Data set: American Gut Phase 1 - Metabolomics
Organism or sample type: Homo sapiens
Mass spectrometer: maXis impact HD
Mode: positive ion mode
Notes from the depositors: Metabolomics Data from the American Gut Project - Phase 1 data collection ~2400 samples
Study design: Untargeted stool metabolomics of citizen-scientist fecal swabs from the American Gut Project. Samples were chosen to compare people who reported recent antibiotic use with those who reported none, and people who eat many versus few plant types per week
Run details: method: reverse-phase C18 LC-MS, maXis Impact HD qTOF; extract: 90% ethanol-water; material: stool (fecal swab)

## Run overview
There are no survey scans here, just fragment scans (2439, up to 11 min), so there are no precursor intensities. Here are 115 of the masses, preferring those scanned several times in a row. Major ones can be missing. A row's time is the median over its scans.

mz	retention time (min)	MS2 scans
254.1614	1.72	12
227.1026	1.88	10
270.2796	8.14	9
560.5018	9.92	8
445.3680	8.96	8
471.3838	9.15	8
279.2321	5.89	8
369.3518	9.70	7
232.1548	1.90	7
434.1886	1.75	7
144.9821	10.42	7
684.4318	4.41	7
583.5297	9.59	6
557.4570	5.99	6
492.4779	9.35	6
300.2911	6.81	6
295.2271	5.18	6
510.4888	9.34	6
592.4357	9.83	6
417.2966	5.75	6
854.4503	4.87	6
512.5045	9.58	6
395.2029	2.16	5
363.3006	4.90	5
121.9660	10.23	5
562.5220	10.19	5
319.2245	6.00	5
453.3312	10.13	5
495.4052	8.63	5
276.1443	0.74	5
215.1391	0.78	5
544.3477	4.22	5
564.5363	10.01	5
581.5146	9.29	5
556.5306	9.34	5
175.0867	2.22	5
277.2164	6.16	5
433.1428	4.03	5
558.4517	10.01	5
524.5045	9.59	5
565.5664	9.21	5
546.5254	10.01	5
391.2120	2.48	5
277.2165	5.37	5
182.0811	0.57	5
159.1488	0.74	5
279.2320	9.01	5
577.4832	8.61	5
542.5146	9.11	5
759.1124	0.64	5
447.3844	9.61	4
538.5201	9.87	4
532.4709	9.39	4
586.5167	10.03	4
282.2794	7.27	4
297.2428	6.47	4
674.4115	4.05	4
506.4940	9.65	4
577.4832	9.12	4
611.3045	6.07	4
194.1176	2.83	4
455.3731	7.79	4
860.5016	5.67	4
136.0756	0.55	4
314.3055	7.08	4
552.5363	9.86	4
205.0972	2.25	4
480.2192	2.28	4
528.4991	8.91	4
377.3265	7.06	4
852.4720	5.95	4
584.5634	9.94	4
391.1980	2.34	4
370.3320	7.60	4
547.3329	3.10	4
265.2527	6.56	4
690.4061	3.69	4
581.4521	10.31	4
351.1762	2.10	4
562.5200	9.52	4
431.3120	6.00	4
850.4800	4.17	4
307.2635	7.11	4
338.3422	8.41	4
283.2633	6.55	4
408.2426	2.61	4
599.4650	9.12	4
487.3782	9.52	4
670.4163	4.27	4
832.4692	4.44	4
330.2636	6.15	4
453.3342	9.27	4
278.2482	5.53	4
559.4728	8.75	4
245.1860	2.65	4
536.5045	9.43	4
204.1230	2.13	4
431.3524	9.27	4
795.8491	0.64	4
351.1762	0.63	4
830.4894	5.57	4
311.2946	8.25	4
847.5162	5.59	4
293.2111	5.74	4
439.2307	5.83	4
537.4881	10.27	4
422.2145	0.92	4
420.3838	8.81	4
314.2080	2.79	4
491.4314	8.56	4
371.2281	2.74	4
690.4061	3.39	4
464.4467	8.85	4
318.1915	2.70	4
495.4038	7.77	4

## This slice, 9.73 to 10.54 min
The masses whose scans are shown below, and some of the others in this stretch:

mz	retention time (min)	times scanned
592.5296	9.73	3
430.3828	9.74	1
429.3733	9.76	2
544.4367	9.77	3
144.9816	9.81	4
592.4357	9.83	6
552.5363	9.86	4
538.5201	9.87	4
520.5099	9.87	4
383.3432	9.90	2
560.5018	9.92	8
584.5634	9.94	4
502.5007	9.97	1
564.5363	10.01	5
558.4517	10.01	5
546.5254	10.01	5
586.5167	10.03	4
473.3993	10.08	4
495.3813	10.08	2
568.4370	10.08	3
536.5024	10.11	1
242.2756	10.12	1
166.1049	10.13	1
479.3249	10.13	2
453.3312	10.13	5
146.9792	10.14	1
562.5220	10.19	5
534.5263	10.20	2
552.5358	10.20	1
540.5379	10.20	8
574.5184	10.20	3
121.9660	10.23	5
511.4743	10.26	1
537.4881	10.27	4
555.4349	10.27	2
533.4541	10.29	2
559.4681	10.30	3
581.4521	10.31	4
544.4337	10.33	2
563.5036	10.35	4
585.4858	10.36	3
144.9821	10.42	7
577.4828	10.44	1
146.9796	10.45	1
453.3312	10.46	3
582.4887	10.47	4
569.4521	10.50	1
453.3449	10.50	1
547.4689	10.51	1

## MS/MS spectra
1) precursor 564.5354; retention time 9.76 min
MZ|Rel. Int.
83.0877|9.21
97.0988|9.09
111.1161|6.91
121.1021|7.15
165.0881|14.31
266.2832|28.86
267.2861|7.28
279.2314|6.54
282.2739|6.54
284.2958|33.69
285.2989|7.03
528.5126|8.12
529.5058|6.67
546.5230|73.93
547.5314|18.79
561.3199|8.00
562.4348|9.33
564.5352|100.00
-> Likely formula C36H69NO3 ([M+H]+, ion C36H70NO3+). Estimated probability 0.81. Class: Sphingolipids.
Annotated peaks: 111.1161 = C8H15+ | 266.2832 = C18H36N+ | 279.2314 = C18H31O2+ | 528.5126 = C36H66NO+ (loss of 2 H2O) | 546.5230 = C36H68NO2+ (loss of H2O) | 564.5352 = C36H70NO3+ precursor

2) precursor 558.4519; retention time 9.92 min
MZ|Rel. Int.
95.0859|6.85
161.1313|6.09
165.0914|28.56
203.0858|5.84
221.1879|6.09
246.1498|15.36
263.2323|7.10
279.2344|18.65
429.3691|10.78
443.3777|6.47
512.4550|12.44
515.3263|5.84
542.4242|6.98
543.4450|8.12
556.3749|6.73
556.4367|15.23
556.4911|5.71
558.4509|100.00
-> Tentative composition C35H60NO4+.

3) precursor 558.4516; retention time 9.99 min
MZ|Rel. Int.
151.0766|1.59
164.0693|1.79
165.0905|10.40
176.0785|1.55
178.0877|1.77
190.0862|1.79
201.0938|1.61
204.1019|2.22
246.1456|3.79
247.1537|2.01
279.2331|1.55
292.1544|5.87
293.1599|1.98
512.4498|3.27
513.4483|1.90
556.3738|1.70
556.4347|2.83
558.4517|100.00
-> Tentative composition C35H60NO4+.

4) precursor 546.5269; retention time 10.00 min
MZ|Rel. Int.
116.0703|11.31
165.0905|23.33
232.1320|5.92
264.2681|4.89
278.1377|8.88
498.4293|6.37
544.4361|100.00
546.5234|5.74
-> This mass peaks at the same time as that of scan 1, and together they fit one molecule, C36H69NO3, as [M+H]+ there and [M+H-H2O]+ here. So this ion is probably C36H68NO2+.

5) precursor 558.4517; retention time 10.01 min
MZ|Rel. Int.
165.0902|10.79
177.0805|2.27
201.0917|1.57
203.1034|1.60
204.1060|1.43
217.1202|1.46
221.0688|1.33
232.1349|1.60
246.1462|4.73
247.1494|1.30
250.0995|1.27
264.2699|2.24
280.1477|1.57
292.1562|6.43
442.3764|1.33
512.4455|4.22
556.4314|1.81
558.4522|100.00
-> Tentative composition C35H60NO4+.

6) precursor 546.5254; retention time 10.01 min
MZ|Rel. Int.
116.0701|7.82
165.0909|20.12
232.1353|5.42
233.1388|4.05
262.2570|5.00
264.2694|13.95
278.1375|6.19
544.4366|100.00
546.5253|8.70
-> This mass peaks at the same time as that of scan 1, and the two masses fit one molecule, C36H69NO3, as [M+H]+ there and [M+H-H2O]+ here. So this ion is probably C36H68NO2+.

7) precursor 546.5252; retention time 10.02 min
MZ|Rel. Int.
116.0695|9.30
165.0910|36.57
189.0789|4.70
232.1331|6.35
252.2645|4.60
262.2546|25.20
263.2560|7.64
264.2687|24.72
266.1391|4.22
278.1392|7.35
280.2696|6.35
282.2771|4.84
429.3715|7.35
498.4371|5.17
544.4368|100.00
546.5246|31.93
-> This mass peaks at the same time as that of scan 1, and together they fit one molecule, C36H69NO3, as [M+H]+ there and [M+H-H2O]+ here. The ion is then C36H68NO2+.

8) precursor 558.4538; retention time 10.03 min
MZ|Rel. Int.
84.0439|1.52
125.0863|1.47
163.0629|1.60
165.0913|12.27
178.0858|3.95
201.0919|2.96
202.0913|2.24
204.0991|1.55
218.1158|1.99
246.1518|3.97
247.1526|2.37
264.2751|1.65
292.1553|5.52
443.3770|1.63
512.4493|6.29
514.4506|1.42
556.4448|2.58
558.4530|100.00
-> Low-mass fragments fit 165.0913 C10H13O2+, 84.0439 C4H6NO+. Formula: undetermined. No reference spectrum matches.

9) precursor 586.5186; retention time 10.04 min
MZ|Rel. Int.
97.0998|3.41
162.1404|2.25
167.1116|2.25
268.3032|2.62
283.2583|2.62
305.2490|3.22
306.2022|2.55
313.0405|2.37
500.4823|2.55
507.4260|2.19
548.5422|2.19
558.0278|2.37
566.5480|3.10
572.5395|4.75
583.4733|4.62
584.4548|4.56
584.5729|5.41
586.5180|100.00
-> This mass peaks at the same time as that of scan 1, and the two masses fit one molecule, C36H69NO3, as [M+H]+ there and [M+Na]+ here. Going by this scan only: Tentative composition C38H68NO3+. A better scan would help confirm this.

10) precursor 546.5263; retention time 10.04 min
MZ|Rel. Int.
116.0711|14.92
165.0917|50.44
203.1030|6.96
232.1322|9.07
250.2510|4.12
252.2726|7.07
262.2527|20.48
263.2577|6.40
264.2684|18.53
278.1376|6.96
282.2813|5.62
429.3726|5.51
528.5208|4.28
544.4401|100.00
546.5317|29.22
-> This mass peaks at the same time as that of scan 1, and the two masses fit one molecule, C36H69NO3, as [M+H]+ there and [M+H-H2O]+ here. That would make the ion C36H68NO2+.
Annotated peaks: 116.0711 = C5H10NO2+ | 165.0917 = C10H13O2+ | 262.2527 = C18H32N+ | 264.2684 = C18H34N+

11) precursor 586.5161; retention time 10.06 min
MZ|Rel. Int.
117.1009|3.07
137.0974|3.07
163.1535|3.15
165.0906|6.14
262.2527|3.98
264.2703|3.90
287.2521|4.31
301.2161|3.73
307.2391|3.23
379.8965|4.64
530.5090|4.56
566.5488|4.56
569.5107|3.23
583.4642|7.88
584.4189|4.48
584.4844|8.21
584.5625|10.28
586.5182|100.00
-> This mass peaks at the same time as that of scan 1, and together they fit one molecule, C36H69NO3, as [M+H]+ there and [M+Na]+ here. The ion is then C36H69NNaO3+.

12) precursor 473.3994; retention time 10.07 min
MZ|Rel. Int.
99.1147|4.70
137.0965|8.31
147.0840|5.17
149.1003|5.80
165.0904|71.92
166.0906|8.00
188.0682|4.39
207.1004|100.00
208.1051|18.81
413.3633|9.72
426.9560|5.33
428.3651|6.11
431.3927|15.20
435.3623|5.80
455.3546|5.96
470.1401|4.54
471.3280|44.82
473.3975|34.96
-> [M+H]+ of C31H52O3; probably alpha-TOCHOPHERYL ACETATE, CC(=O)Oc1c(C)c(C)c2c(c1C)CCC(C)(CCCC(C)CCCC(C)CCCC(C)C)O2 or a near isomer. Estimated probability 0.87. Class: Prenol lipids. A better scan would help confirm this.
Annotated peaks: 137.0965 = C9H13O+ | 165.0904 = C10H13O2+ | 207.1004 = C12H15O3+ | 473.3975 = C31H53O3+ precursor
Ranked candidates for C31H52O3 [M+H]+: alpha-TOCHOPHERYL ACETATE, CC(=O)Oc1c(C)c(C)c2c(c1C)CCC(C)(CCCC(C)CCCC(C)CCCC(C)C)O2, p=32% | CC(=O)Oc1c(C)c(C)c2c(c1C)CCC(C)(CCCCC(C)CCCC(C)CCC(C)C)O2, p=6% | CCCCCCCCCCCCCCCCC1(C)CCc2c(C)c(OC(C)=O)c(C)c(C)c2O1, p=5% | CCC(CCCC(C)CCCC(C)C)CCC1(C)CCc2c(C)c(OC(C)=O)c(C)c(C)c2O1, p=4% | other, p=53%

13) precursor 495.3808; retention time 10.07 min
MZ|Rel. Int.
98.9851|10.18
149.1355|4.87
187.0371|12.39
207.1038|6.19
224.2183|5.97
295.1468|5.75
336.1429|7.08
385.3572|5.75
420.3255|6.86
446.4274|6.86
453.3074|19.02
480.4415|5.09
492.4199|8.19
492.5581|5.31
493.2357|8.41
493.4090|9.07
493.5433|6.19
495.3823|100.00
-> Appears at about the same time as scan 12, and together they fit one molecule, C31H52O3, as [M+H]+ there and [M+Na]+ here. So this ion is probably C31H52NaO3+.

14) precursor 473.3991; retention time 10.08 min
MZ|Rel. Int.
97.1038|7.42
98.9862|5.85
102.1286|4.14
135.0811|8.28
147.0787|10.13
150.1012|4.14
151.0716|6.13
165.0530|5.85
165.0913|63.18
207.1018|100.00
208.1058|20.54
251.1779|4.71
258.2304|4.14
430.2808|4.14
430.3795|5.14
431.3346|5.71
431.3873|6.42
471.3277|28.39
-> [M+H]+ of C31H52O3; probably alpha-TOCHOPHERYL ACETATE, CC(=O)Oc1c(C)c(C)c2c(c1C)CCC(C)(CCCC(C)CCCC(C)CCCC(C)C)O2 or a near isomer. Estimated probability 0.87. Class: Prenol lipids. A better scan would help confirm this.
Annotated peaks: 135.0811 = C9H11O+ | 165.0913 = C10H13O2+ | 207.1018 = C12H15O3+ | 251.1779 = C19H23+ | 431.3873 = C29H51O2+ (loss of C2H2O)
Ranked candidates for C31H52O3 [M+H]+: alpha-TOCHOPHERYL ACETATE, CC(=O)Oc1c(C)c(C)c2c(c1C)CCC(C)(CCCC(C)CCCC(C)CCCC(C)C)O2, p=32% | CC(=O)Oc1c(C)c(C)c2c(c1C)CCC(C)(CCCCC(C)CCCC(C)CCC(C)C)O2, p=6% | CCCCCCCCCCCCCCCCC1(C)CCc2c(C)c(OC(C)=O)c(C)c(C)c2O1, p=5% | CCC(CCCC(C)CCCC(C)C)CCC1(C)CCc2c(C)c(OC(C)=O)c(C)c(C)c2O1, p=4% | other, p=53%

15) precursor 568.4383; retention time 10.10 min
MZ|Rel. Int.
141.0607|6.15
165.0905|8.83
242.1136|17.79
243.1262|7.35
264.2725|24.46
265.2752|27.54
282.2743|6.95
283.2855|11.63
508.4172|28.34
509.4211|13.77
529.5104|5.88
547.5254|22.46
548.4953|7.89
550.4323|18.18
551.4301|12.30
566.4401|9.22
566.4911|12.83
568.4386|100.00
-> Mass differences fit C2H4O2 to 508.4172. Formula: undetermined. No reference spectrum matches.

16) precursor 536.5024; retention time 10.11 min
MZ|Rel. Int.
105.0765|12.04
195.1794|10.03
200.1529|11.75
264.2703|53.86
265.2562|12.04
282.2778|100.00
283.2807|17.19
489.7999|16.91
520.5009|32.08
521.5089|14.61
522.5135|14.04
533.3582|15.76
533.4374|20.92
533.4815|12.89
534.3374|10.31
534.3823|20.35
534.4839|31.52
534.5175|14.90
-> Formula: undetermined. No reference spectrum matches.

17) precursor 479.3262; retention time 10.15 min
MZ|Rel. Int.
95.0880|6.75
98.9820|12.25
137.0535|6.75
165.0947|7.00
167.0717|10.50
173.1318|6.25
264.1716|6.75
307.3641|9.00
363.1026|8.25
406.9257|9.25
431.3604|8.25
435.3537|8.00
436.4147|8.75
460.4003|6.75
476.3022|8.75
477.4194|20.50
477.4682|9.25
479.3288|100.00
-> Low-mass fragments fit 173.1318 C13H17+. Formula: undetermined. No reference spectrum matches.

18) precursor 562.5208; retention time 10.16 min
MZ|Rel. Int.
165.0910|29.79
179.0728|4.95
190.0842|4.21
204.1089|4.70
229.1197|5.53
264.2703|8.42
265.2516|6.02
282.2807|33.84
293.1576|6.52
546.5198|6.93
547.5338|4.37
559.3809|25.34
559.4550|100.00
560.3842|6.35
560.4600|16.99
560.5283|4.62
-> Tentative composition C36H68NO3+. A better scan would help confirm this. Some main peaks are unassigned, so the spectrum may be mixed.

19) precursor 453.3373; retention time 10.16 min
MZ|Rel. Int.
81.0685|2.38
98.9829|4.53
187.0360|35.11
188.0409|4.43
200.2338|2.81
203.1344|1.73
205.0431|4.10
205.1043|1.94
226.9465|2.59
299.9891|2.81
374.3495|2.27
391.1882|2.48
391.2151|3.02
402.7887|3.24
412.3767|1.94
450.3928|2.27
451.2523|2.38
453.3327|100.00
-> Tentative composition C30H45O3+. A better scan would help confirm this.

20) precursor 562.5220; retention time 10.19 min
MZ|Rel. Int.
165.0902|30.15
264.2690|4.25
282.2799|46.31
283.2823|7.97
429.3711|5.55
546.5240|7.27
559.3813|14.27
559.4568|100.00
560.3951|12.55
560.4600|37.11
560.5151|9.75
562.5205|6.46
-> Tentative composition C36H68NO3+. A better scan would help confirm this. Some main peaks are unassigned, so the spectrum may be mixed.

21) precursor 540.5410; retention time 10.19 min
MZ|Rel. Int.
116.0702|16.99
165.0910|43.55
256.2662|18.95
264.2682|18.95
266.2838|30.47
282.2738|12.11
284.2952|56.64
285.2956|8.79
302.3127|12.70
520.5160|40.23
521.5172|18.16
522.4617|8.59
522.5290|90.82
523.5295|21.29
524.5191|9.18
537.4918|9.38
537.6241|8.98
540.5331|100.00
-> Mass differences fit H2O to 522.5290. Low-mass fragments fit 165.0910 C10H13O2+, 116.0702 C5H10NO2+. Formula: undetermined. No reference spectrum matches.

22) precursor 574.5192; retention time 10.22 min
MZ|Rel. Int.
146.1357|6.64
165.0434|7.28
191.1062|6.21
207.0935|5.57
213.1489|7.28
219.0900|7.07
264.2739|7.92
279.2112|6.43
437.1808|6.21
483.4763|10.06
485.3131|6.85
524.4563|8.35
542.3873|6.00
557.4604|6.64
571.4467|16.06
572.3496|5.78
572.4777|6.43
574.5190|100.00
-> The ion is C35H69NNaO3+. Another ion of the same compound would help confirm this.

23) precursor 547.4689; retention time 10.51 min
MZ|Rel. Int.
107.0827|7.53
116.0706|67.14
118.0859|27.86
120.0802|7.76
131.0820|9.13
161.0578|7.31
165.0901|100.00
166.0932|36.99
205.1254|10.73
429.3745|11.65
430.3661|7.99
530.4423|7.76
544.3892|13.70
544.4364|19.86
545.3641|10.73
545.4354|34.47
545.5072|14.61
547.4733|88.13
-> Low-mass fragments fit 120.0802 C8H10N+, 118.0859 C5H12NO2+, 116.0706 C5H10NO2+. Formula: undetermined. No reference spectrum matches.

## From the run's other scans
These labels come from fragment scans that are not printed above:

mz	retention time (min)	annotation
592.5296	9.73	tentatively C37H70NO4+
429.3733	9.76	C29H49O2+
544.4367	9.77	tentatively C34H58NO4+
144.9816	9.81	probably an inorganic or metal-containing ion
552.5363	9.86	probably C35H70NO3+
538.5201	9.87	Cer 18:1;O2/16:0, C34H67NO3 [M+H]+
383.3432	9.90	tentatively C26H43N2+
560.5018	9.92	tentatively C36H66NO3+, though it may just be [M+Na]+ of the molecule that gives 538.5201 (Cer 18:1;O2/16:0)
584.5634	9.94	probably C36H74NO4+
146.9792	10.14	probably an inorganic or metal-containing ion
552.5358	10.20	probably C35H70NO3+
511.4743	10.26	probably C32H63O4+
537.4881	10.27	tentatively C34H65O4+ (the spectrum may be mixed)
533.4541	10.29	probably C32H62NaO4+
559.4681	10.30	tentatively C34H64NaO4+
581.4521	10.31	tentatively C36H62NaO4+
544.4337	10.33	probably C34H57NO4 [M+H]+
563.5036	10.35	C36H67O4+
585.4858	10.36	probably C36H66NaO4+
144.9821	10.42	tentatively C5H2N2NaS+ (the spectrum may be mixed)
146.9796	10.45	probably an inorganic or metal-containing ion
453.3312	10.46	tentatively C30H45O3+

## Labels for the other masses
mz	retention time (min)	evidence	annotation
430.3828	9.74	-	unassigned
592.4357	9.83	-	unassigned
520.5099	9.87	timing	probably [M+H-H2O]+ of the molecule that gives 538.5201 (Cer 18:1;O2/16:0)
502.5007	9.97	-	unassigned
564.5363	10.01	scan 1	probably C36H69NO3 [M+H]+
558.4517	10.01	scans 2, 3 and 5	tentatively C35H60NO4+
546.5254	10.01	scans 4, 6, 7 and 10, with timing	probably [M+H-H2O]+ of the molecule that gives 564.5363 (C36H69NO3)
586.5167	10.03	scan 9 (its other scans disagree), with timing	tentatively C38H68NO3+, though it may just be [M+Na]+ of the molecule that gives 564.5363 (C36H69NO3)
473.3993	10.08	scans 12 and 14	likely alpha-TOCHOPHERYL ACETATE or an isomer, C31H52O3 [M+H]+
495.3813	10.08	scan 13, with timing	probably [M+Na]+ of the molecule that gives 473.3993 (likely alpha-TOCHOPHERYL ACETATE or an isomer)
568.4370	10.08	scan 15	unassigned
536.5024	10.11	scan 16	unassigned
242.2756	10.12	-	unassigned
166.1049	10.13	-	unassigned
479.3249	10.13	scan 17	unassigned
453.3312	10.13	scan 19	tentatively C30H45O3+
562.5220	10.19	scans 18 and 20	tentatively C36H68NO3+ (the spectrum may be mixed)
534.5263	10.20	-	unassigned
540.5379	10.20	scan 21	unassigned
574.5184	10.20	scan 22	probably C35H69NNaO3+
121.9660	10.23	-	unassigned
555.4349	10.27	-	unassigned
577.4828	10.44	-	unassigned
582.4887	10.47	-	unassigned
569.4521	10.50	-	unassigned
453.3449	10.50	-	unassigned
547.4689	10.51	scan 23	unassigned

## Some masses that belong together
- At 9.87 min, 2 masses probably come from one molecule, Cer 18:1;O2/16:0 (C34H67NO3): 538.5201 [M+H]+ and 520.5099 [M+H-H2O]+.
- At 10.01 min, 2 masses probably come from one molecule, C36H69NO3: 564.5363 [M+H]+ and 546.5254 [M+H-H2O]+.
- At 10.08 min, 2 masses probably come from one molecule, likely alpha-TOCHOPHERYL ACETATE or an isomer (C31H52O3): 473.3993 [M+H]+ and 495.3813 [M+Na]+.